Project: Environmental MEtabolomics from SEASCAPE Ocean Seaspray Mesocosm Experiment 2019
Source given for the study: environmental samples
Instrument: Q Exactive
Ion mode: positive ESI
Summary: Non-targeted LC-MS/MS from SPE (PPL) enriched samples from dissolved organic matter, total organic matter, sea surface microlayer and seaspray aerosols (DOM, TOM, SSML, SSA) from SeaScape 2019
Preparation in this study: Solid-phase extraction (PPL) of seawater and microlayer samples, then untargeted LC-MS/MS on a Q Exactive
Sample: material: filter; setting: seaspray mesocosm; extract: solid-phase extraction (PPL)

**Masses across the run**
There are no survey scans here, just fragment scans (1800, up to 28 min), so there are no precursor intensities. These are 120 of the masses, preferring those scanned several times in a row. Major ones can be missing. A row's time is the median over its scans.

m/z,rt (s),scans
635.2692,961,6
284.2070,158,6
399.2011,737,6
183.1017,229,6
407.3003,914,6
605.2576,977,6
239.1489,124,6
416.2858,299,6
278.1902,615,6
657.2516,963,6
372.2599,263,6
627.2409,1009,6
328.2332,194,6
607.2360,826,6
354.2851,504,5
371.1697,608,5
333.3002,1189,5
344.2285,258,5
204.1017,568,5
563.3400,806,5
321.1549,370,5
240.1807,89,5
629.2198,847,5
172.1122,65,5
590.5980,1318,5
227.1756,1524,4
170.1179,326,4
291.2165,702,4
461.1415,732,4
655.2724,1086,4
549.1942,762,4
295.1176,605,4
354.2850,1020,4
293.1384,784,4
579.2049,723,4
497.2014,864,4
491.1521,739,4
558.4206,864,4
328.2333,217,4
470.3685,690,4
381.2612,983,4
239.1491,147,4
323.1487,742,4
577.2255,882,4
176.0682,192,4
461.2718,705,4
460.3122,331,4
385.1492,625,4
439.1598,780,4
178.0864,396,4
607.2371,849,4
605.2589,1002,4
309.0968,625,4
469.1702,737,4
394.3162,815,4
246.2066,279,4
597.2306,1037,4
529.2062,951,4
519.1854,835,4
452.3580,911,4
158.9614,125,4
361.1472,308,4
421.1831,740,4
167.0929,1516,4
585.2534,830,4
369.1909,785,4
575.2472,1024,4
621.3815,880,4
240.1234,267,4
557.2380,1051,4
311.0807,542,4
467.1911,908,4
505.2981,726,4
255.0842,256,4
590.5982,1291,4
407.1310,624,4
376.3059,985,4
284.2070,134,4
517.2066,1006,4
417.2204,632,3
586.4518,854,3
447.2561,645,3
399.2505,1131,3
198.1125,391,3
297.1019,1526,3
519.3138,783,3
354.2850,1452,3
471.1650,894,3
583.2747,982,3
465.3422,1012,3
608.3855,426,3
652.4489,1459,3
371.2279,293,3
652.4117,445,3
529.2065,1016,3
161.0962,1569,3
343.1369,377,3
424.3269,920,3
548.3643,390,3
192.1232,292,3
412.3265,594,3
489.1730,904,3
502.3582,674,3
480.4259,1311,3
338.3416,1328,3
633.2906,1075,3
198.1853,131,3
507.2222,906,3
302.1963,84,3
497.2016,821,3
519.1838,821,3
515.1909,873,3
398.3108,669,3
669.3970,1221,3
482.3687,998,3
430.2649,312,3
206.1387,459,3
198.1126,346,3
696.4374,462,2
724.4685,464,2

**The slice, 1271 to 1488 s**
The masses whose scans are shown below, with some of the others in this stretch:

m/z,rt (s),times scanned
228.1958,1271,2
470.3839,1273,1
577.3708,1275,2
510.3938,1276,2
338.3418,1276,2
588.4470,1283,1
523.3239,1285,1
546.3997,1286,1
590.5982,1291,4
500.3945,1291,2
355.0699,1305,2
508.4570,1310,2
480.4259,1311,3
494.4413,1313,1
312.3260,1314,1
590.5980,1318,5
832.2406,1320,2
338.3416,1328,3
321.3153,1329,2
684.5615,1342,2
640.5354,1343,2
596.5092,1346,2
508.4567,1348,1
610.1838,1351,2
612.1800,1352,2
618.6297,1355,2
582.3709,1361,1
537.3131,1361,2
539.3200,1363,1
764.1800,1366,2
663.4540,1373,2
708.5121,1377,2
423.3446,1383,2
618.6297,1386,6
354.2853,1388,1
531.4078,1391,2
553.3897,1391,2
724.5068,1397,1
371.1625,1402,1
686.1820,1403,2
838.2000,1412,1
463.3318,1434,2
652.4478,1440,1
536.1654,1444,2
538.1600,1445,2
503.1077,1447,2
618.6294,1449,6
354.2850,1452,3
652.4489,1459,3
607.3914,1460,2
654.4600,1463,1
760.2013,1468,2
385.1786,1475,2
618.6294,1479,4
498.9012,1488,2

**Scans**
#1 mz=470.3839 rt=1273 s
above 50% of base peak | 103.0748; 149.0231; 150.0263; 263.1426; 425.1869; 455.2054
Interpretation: Tentative composition C27H52NO5+. Another ion of the same compound would help confirm this.

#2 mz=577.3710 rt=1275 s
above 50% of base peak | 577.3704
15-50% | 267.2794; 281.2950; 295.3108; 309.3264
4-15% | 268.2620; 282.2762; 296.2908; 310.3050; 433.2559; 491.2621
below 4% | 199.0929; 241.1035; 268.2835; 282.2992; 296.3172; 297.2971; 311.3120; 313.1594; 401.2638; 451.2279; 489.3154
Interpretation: The ion is C31H54NaO8+. Another ion of the same compound would help confirm this.

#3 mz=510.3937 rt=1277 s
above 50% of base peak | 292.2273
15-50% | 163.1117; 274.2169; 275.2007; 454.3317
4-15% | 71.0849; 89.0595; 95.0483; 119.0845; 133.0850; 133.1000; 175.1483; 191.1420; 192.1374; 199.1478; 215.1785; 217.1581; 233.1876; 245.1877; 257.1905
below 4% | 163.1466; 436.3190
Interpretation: Ion C33H52NO3+, likely [M+H]+ of C33H51NO3; structure open. Estimated probability 0.82.
Peaks: 71.0849 C5H11+; 95.0483 C6H7O+; 163.1117 C11H15O+; 175.1483 C13H19+; 192.1374 C12H18NO+; 199.1478 C15H19+; 215.1785 C16H23+; 217.1581 C15H21O+; 257.1905 C18H25O+; 274.2169 C18H28NO+; 275.2007 C18H27O2+; 292.2273 C18H30NO2+; 454.3317 C29H44NO3+

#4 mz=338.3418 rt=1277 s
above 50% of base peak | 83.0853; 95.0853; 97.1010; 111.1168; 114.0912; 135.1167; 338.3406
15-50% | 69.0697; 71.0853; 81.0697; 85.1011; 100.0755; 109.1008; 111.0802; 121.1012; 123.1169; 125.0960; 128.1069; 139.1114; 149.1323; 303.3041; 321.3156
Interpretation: Ion C22H44NO+, likely [M+H]+ of C22H43NO; structure open. Estimated probability 0.96.
Peaks: 69.0697 C5H9+; 71.0853 C5H11+; 81.0697 C6H9+; 83.0853 C6H11+; 85.1011 C6H13+; 95.0853 C7H11+; 97.1010 C7H13+; 100.0755 C5H10NO+; 109.1008 C8H13+; 111.0802 C7H11O+; 111.1168 C8H15+; 114.0912 C6H12NO+; 121.1012 C9H13+; 123.1169 C9H15+; 125.0960 C8H13O+; 128.1069 C7H14NO+; 135.1167 C10H15+; 139.1114 C9H15O+; 149.1323 C11H17+; 303.3041 C22H39+; 321.3156 C22H41O+; 338.3406 C22H44NO+ precursor

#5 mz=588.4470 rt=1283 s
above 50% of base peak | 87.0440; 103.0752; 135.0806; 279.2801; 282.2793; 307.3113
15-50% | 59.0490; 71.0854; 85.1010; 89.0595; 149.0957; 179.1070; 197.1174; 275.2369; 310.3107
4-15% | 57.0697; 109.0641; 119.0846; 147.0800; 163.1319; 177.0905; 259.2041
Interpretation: Tentative composition C32H62NO8+. Estimated probability 0.58.
Peaks: 57.0697 C4H9+; 59.0490 C3H7O+; 71.0854 C5H11+; 85.1010 C6H13+; 87.0440 C4H7O2+; 103.0752 C5H11O2+; 109.0641 C7H9O+; 119.0846 C9H11+; 135.0806 C9H11O+; 147.0800 C10H11O+; 149.0957 C10H13O+; 163.1319 C8H19O3+; 177.0905 C11H13O2+; 179.1070 C11H15O2+; 197.1174 C11H17O3+; 275.2369 C19H31O+; 282.2793 C18H36NO+; 310.3107 C20H40NO+

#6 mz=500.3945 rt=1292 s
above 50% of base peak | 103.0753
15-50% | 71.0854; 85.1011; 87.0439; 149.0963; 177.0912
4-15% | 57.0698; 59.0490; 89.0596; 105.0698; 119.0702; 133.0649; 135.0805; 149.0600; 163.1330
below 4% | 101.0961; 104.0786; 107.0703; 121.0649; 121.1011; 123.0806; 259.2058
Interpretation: The ion is C28H54NO6+. Estimated probability 0.96.
Peaks: 57.0698 C4H9+; 59.0490 C3H7O+; 71.0854 C5H11+; 85.1011 C6H13+; 87.0439 C4H7O2+; 103.0753 C5H11O2+; 105.0698 C8H9+; 119.0702 C5H11O3+; 133.0649 C9H9O+; 135.0805 C9H11O+; 149.0600 C9H9O2+; 149.0963 C10H13O+; 163.1330 C8H19O3+; 177.0912 C11H13O2+

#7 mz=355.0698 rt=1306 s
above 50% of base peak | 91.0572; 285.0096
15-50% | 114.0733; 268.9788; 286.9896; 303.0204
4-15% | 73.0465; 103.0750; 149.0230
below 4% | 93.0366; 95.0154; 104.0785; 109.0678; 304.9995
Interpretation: By mass alone: 149.0230 C8H5O3+, 103.0750 C5H11O2+.

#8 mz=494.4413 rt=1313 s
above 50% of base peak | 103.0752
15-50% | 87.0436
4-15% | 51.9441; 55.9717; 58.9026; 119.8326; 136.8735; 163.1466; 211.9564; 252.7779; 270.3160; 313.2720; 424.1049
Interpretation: By mass alone: 103.0752 C5H11O2+, 87.0436 C4H7O2+.

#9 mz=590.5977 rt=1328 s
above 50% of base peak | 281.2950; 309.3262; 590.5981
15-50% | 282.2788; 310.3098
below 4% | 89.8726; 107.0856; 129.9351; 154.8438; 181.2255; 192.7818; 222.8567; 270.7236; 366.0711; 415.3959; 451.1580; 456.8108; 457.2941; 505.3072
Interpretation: Ranked ion formulas (unconfirmed): C38H76N3O+, score 0.75. If right, neutral C38H75N3O, [M+H]+. Under C38H76N3O+: peaks explained: 310.3098 C20H40NO+, 309.3262 C20H41N2+, 282.2788 C18H36NO+, 281.2950 C18H37N2+.

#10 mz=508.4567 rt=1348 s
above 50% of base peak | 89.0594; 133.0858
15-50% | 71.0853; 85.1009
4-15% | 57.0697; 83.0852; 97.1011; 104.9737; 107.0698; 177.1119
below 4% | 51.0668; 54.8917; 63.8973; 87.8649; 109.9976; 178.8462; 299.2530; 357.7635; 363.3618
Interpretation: Ion C28H62NO6+, likely [M+NH4]+ of C28H58O6; structure open. Estimated probability 0.92.
Peaks: 57.0697 C4H9+; 71.0853 C5H11+; 83.0852 C6H11+; 85.1009 C6H13+; 97.1011 C7H13+; 107.0698 C4H11O3+
Structure candidates for C28H58O6 [M+NH4]+, most likely first: 2-[2-[2-[2-(2-octadecoxyethoxy)ethoxy]ethoxy]ethoxy]ethanol, CCCCCCCCCCCCCCCCCCOCCOCCOCCOCCOCCO, p=0.49; something else, p=0.51

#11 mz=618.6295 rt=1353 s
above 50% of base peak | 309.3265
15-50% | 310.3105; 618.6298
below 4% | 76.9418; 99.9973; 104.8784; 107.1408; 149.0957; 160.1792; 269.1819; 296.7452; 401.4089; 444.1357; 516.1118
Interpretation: The ion is C40H80N3O+. Estimated probability 0.99.
Peaks: 309.3265 C20H41N2+; 310.3105 C20H40NO+; 618.6298 C40H80N3O+ precursor

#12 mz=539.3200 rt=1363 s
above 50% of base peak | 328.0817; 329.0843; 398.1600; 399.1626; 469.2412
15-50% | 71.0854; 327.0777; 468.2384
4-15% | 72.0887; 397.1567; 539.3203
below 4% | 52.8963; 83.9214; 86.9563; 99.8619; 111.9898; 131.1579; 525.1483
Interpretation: Tentative composition C33H46O4P+. What was isolated is the M+2 isotope of that ion.

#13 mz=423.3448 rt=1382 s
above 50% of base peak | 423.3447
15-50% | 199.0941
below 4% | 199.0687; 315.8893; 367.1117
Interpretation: Ion C24H48NaO4+, likely [M+Na]+ of C24H48O4; structure open. Estimated probability 0.72.
Peaks: 199.0941 C8H16NaO4+; 423.3447 C24H48NaO4+ precursor
Structure candidates for C24H48O4 [M+Na]+, most likely first: hexadecyl 4-(2-ethoxyethoxy)butanoate, CCCCCCCCCCCCCCCCOC(=O)CCCOCCOCC, p=0.10; 2-hexyldecyl 4-(2-ethoxyethoxy)butanoate, CCCCCCCCC(CCCCCC)COC(=O)CCCOCCOCC, p=0.03; something else, p=0.87

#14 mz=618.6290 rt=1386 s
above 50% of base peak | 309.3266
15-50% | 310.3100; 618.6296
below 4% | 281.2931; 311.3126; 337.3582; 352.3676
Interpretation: The ion is C40H80N3O+. Estimated probability 1.00.
Peaks: 309.3266 C20H41N2+; 310.3100 C20H40NO+; 618.6296 C40H80N3O+ precursor

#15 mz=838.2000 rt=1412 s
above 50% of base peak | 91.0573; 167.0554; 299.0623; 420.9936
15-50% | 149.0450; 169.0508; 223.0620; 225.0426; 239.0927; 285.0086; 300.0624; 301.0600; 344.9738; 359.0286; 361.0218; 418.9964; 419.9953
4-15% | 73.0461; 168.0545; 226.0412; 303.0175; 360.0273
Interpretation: Reads as siloxane background ion. Estimated probability 0.95.

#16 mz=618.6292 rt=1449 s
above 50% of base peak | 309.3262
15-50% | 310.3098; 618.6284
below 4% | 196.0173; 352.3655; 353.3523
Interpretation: The ion is C40H80N3O+. Estimated probability 1.00.
Peaks: 309.3262 C20H41N2+; 310.3098 C20H40NO+; 618.6284 C40H80N3O+ precursor
Structure candidates, most likely first: CCCCCCCCCCCCCCCCCC(=O)NCCN1CCN=C1CCCCCCCCCCCCCCCCC as [M+H]+, p=0.18; CCCCCCCCCCCCCCCCCC(=O)NCC[N+]1(CC)CCN=C1CCCCCCCCCCCCCCC as [M]+ (in silico), p=0.13; something else, p=0.69

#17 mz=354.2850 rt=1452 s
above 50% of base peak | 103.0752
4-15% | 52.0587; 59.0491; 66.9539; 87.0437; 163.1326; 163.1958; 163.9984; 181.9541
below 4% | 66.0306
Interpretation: Ion C17H40NO6+, likely [M+NH4]+ of C17H36O6; structure open. Estimated probability 0.91.
Peaks: 59.0491 C3H7O+; 87.0437 C4H7O2+; 103.0752 C5H11O2+; 163.1326 C8H19O3+
Structure candidates for C17H36O6 [M+NH4]+, most likely first: CCCCOCCOCCOCOCCOCCOCCCC, p=0.42; something else, p=0.58

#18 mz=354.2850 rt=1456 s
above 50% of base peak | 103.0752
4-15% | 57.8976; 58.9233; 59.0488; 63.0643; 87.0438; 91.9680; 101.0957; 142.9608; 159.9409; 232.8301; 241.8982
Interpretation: Ion C17H40NO6+, likely [M+NH4]+ of C17H36O6; structure open. Estimated probability 0.90.
Peaks: 59.0488 C3H7O+; 87.0438 C4H7O2+; 101.0957 C6H13O+; 103.0752 C5H11O2+
Structure candidates for C17H36O6 [M+NH4]+, most likely first: CCCCOCCOCCOCOCCOCCOCCCC, p=0.42; something else, p=0.58

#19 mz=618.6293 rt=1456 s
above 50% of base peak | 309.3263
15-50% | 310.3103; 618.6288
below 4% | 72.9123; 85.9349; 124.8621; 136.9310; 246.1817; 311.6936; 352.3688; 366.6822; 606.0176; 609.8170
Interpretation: The ion is C40H80N3O+. Estimated probability 0.99.
Peaks: 309.3263 C20H41N2+; 310.3103 C20H40NO+; 618.6288 C40H80N3O+ precursor

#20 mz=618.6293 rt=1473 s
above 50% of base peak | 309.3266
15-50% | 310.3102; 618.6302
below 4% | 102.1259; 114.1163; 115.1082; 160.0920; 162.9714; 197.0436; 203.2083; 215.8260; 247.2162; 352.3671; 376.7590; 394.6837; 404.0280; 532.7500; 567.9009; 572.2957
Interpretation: The ion is C40H80N3O+. Estimated probability 0.99.
Peaks: 309.3266 C20H41N2+; 310.3102 C20H40NO+; 618.6302 C40H80N3O+ precursor

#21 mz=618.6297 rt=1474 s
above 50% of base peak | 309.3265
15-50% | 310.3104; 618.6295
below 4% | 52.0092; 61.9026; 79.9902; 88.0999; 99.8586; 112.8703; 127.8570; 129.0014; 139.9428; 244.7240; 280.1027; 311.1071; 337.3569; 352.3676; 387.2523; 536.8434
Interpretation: The ion is C40H80N3O+. Estimated probability 0.99.
Peaks: 309.3265 C20H41N2+; 310.3104 C20H40NO+; 618.6295 C40H80N3O+ precursor

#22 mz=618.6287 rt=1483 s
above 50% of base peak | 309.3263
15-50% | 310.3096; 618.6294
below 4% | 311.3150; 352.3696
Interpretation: The ion is C40H80N3O+. Estimated probability 1.00.
Peaks: 309.3263 C20H41N2+; 310.3096 C20H40NO+; 618.6294 C40H80N3O+ precursor

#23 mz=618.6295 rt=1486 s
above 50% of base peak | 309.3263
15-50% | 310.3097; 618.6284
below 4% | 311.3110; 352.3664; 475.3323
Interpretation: The ion is C40H80N3O+. Estimated probability 1.00.
Peaks: 309.3263 C20H41N2+; 310.3097 C20H40NO+; 618.6284 C40H80N3O+ precursor

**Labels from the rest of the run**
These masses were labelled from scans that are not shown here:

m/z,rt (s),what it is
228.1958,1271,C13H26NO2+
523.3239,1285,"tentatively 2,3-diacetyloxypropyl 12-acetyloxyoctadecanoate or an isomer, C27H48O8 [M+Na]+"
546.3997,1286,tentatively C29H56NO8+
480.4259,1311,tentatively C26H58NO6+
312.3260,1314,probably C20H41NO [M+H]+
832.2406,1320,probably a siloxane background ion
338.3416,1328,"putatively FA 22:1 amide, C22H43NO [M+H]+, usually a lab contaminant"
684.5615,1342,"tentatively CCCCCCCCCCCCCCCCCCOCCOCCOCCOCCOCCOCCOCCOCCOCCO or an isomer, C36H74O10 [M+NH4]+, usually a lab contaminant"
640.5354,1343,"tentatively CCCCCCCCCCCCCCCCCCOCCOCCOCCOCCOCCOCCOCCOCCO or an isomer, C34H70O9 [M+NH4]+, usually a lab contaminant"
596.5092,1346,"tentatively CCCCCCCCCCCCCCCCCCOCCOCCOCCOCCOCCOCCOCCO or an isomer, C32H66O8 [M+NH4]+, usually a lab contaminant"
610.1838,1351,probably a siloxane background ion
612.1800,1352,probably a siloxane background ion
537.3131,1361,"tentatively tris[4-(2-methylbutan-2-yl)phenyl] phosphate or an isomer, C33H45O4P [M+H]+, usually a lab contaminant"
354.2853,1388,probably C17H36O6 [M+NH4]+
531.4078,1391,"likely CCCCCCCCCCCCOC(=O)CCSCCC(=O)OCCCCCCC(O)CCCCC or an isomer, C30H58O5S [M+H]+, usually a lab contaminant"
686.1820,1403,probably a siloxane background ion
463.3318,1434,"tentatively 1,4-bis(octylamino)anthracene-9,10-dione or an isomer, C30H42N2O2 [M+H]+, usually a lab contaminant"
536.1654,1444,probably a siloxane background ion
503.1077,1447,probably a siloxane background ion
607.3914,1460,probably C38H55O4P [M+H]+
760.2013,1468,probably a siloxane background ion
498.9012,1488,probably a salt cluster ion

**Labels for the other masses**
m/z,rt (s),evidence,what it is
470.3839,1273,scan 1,tentatively C27H52NO5+
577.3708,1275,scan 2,probably C31H54NaO8+
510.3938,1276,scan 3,probably C33H51NO3 [M+H]+
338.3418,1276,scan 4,probably C22H43NO [M+H]+
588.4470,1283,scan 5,tentatively C32H62NO8+
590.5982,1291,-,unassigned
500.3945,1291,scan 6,C28H54NO6+
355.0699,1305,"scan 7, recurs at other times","unassigned (perhaps background, or a peak's tail)"
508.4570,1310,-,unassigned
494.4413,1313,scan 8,unassigned
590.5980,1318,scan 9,unassigned
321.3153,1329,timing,"probably [M+H-NH3]+ of the molecule that gives 338.3416 (putatively FA 22:1 amide), usually a lab contaminant"
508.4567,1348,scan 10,probably C28H58O6 [M+NH4]+
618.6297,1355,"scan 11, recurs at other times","C40H80N3O+ (perhaps background, or a peak's tail)"
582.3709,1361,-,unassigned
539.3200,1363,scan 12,perhaps an isotope peak of C33H46O4P+
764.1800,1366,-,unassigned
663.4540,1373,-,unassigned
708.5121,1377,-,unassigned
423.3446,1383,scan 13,probably C24H48O4 [M+Na]+
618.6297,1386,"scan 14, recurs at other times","C40H80N3O+ (perhaps background, or a peak's tail)"
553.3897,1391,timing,"probably [M+Na]+ of the molecule that gives 531.4078 (likely CCCCCCCCCCCCOC(=O)CCSCCC(=O)OCCCCCCC(O)CCCCC or an isomer), usually a lab contaminant"
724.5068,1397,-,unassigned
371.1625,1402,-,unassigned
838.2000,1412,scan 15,probably a siloxane background ion
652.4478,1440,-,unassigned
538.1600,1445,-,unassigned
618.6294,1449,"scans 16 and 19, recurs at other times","C40H80N3O+ (perhaps background, or a peak's tail)"
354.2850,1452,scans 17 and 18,probably C17H36O6 [M+NH4]+
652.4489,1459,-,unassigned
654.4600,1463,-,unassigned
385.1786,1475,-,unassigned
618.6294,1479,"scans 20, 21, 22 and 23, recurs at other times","C40H80N3O+ (perhaps background, or a peak's tail)"

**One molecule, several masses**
- At 1328 s, 2 masses probably come from one molecule, putatively FA 22:1 amide (C22H43NO), usually a lab contaminant: 338.3416 [M+H]+ and 321.3153 [M+H-NH3]+.
- At 1391 s, 2 masses probably come from one molecule, likely CCCCCCCCCCCCOC(=O)CCSCCC(=O)OCCCCCCC(O)CCCCC or an isomer (C30H58O5S), usually a lab contaminant: 531.4078 [M+H]+ and 553.3897 [M+Na]+.